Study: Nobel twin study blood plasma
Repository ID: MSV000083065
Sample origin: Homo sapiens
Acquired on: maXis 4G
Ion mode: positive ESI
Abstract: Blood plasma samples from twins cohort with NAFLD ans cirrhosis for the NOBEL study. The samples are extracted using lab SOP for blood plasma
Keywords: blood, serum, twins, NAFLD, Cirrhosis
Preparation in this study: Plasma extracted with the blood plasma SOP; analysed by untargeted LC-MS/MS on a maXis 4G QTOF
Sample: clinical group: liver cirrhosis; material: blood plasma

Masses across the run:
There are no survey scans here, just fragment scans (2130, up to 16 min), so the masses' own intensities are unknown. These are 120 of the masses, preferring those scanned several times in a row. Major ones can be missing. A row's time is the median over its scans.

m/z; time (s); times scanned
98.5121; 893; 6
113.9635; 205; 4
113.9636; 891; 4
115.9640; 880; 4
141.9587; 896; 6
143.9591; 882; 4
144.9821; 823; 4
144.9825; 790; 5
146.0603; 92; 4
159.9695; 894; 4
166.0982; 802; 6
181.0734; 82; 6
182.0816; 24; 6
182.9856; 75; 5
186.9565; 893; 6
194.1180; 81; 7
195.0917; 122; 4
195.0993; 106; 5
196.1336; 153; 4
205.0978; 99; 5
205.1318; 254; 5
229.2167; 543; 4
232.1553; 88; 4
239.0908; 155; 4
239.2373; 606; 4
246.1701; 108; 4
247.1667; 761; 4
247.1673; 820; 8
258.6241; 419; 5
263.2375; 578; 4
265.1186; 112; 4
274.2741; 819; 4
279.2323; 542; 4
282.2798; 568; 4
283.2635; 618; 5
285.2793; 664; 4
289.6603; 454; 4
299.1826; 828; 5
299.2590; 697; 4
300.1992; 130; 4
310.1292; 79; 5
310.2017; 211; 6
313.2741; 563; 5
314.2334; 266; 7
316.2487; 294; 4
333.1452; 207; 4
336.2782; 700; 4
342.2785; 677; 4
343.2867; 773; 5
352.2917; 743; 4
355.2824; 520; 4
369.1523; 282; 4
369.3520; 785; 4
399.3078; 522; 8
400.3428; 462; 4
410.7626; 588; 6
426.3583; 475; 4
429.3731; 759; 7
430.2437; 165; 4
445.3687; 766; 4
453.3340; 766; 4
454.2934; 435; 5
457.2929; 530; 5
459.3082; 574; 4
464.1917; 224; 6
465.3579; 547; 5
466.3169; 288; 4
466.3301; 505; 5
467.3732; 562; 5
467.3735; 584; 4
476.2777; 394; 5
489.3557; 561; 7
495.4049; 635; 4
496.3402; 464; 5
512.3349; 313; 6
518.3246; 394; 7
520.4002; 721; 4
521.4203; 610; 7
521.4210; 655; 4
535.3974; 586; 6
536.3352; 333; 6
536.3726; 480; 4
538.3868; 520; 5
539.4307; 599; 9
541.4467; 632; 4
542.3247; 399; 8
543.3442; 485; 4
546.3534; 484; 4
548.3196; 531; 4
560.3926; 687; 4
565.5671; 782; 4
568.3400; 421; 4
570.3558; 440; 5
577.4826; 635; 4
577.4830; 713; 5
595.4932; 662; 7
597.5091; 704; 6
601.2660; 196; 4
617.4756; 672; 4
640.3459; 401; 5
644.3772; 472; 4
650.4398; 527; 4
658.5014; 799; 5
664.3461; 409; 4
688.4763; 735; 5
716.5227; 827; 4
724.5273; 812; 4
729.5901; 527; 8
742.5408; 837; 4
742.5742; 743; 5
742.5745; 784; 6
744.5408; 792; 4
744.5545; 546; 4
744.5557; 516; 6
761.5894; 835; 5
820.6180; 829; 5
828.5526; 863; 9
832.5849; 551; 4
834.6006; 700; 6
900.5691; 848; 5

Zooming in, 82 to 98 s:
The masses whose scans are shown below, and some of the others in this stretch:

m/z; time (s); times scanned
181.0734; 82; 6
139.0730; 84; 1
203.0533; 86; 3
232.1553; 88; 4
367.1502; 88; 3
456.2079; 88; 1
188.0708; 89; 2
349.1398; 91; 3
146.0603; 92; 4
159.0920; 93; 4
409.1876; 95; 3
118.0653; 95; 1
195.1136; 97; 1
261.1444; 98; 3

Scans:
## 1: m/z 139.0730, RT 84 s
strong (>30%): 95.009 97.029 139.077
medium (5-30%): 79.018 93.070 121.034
Tentative composition C6H12NaO2+.

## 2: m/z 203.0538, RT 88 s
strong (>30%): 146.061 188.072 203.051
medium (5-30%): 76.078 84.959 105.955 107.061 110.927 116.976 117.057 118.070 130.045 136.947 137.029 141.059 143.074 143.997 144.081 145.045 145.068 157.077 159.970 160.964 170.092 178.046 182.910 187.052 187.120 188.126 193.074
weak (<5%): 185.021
The ion is C7H8N4NaO2+. Another ion of the same compound would help confirm this. Some main peaks are unassigned, so the spectrum may be mixed.

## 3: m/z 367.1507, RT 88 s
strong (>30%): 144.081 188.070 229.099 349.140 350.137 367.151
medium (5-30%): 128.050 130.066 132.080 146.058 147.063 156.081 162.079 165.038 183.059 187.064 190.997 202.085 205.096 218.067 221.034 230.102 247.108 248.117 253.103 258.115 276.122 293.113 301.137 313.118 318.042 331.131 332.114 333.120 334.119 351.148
Tentative composition C17H23N2O7+. Confidence 0.53.
Candidates for C17H22N2O7 [M+H]+, with the chance of each: N-(1-Deoxy-1-fructosyl)tryptophan, O=C(O)C(Cc1c[nH]c2ccccc12)NCC1(O)OC(CO)C(O)C1O 0.19; O=C(O)C(Cc1c[nH]c2ccccc12)NCC(=O)C(O)C(O)C(O)CO 0.11; something else 0.70
Peaks: 128.050 C9H6N+; 132.080 C9H10N+; 144.081 C10H10N+; 156.081 C11H10N+; 188.070 C11H10NO2+; 247.108 C13H15N2O3+; 253.103 C8H17N2O7+; 293.113 C14H17N2O5+; 313.118 C17H17N2O4+; 332.114 C17H18NO6+; 349.140 C17H21N2O6+; 367.151 C17H23N2O7+ precursor

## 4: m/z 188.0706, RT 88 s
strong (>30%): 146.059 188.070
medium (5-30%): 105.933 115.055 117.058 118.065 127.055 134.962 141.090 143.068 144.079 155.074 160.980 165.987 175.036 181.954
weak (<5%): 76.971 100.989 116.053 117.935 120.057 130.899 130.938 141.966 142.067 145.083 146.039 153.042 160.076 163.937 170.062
The ion is C11H10NO2+. Confidence 0.99.
Peaks: 115.055 C9H7+; 118.065 C8H8N+; 127.055 C10H7+; 146.059 C9H8NO+; 160.076 C10H10NO+; 188.070 C11H10NO2+ precursor

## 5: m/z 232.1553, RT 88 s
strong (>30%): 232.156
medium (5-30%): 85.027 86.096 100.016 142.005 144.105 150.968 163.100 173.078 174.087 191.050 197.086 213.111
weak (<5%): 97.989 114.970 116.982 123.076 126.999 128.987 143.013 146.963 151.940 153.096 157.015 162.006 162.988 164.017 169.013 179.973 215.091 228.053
By mass alone: 86.096 C5H12N+. No confident formula. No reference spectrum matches.

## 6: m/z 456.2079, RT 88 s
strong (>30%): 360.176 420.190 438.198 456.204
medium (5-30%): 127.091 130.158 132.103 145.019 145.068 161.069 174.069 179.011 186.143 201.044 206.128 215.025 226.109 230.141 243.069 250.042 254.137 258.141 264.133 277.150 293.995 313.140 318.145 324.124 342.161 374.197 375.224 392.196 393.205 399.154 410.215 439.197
Neutral losses: H2O to 438.198, C12H20O10 to 132.103. No confident formula. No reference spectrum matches.

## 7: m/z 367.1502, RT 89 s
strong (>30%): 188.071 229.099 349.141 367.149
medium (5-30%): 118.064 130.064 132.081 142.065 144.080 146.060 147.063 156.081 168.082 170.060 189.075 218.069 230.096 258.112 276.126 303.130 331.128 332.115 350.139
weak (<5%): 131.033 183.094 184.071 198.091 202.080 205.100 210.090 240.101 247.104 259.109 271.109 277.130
Likely 1-beta-D-Glucopyranosyl-L-tryptophan, NC(Cc1cn(C2OC(CO)C(O)C(O)C2O)c2ccccc12)C(=O)O or a close isomer (C17H22N2O7, [M+H]+). Confidence 0.83.
Peaks: 118.064 C8H8N+; 132.081 C9H10N+; 142.065 C10H8N+; 144.080 C10H10N+; 146.060 C9H8NO+; 156.081 C11H10N+; 168.082 C12H10N+; 170.060 C11H8NO+; 188.071 C11H10NO2+; 258.112 C15H16NO3+; 331.128 C17H19N2O5+; 332.115 C17H18NO6+; 349.141 C17H21N2O6+; 367.149 C17H23N2O7+ precursor

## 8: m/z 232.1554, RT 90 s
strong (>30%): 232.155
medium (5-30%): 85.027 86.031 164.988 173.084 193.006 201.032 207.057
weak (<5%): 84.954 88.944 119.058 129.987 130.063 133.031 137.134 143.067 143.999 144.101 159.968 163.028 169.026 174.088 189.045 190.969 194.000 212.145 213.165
Tentative composition C11H22NO4+.

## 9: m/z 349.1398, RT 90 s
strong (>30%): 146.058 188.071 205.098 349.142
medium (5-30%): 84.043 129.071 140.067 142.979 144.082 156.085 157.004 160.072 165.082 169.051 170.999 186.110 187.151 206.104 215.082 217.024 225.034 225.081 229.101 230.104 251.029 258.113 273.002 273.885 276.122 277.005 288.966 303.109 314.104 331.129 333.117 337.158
Appears at about the same time as scan 7, and the two masses fit one molecule, C17H22N2O7, as [M+H]+ there and [M+H-H2O]+ here. That would make the ion C17H21N2O6+.

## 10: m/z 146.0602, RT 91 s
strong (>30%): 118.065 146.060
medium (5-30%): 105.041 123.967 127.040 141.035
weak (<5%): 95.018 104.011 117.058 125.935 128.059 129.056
The ion is C9H8NO+. Confidence 1.00.
Peaks: 118.065 C8H8N+; 146.060 C9H8NO+ precursor

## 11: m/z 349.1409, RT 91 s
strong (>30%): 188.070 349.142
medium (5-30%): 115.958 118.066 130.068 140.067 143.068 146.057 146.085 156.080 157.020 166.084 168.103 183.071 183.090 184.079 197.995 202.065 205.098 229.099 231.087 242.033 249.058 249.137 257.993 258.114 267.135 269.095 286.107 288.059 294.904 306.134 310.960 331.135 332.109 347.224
Appears at about the same time as scan 7, and the two masses fit one molecule, C17H22N2O7, as [M+H]+ there and [M+H-H2O]+ here. Going by this scan only: Neutral losses: HNCO to 306.134. By mass alone: 156.080 C11H10N+, 118.066 C8H8N+. No confident formula. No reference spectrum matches.

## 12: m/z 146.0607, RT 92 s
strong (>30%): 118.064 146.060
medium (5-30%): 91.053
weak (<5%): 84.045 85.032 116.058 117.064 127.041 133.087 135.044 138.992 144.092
The ion is C9H8NO+. This scan alone may not settle the call. Confidence 0.92.
Peaks: 118.064 C8H8N+; 146.060 C9H8NO+ precursor

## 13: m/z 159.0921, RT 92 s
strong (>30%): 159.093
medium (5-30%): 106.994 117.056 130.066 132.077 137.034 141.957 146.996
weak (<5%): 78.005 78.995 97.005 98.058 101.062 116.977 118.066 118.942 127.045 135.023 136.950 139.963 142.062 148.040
The ion is C10H11N2+. This scan alone may not settle the call.

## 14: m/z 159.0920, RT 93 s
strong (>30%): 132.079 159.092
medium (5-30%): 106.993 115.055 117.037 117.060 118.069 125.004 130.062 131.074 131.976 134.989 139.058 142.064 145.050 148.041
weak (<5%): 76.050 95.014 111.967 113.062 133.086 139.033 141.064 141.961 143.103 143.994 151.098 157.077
C10H11N2+; most likely C10H10N2 as [M+H]+. No structure assigned.

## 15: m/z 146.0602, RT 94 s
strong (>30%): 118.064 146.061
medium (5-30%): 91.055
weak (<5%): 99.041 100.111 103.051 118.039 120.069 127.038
The ion is C9H8NO+. This scan alone may not settle the call. Confidence 0.98.
Peaks: 91.055 C7H7+; 118.064 C8H8N+; 146.061 C9H8NO+ precursor

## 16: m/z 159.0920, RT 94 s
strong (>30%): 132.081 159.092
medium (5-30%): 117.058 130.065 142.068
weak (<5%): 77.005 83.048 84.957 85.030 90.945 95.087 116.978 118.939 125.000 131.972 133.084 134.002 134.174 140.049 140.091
C10H11N2+; most likely C10H10N2 as [M+H]+. No structure assigned. This scan alone may not settle the call. Confidence 0.84.
Candidates for C10H10N2 [M+H]+, with the chance of each: 1,5-Naphthalenediamine, Nc1cccc2c(N)cccc12 0.30; 2-methyl-8-quinolinamine, Cc1ccc2cccc(N)c2n1 0.06; something else 0.64
Peaks: 117.058 C8H7N+•; 130.065 C9H8N+; 132.081 C9H10N+; 159.092 C10H11N2+ precursor

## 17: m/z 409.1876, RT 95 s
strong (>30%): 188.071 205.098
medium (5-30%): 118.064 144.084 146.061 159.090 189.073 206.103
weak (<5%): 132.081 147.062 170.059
The ion is C22H25N4O4+. Confidence 0.99. Likely class: Indoles and derivatives.
Peaks: 146.061 C9H8NO+; 188.071 C11H10NO2+; 205.098 C11H13N2O2+

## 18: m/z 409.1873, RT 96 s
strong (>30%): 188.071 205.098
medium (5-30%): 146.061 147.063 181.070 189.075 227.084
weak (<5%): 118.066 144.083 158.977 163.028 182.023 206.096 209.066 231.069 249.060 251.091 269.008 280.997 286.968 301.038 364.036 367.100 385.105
The ion is C22H25N4O4+. Confidence 0.99. Likely class: Indoles and derivatives.
Peaks: 188.071 C11H10NO2+; 205.098 C11H13N2O2+; 206.096 C15H12N+

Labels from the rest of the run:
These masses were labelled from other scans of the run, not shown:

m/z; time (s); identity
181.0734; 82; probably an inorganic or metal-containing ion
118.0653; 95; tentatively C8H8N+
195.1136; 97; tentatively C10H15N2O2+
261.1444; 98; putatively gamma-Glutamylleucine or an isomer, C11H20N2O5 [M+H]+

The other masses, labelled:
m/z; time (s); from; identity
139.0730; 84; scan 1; tentatively C6H12NaO2+
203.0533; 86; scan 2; probably C7H8N4NaO2+ (the spectrum may be mixed)
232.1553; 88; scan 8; tentatively C11H22NO4+
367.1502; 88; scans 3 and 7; likely 1-beta-D-Glucopyranosyl-L-tryptophan or an isomer, C17H22N2O7 [M+H]+
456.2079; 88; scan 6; unknown
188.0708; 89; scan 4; C11H10NO2+
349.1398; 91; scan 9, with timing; probably [M+H-H2O]+ of the molecule that gives 367.1502 (likely 1-beta-D-Glucopyranosyl-L-tryptophan or an isomer)
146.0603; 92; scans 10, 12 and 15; C9H8NO+
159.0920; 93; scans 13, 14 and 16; probably C10H10N2 [M+H]+
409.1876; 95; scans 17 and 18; C22H25N4O4+

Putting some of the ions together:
- At 88 s, 2 masses probably come from one molecule, likely 1-beta-D-Glucopyranosyl-L-tryptophan or an isomer (C17H22N2O7): 367.1502 [M+H]+ and 349.1398 [M+H-H2O]+.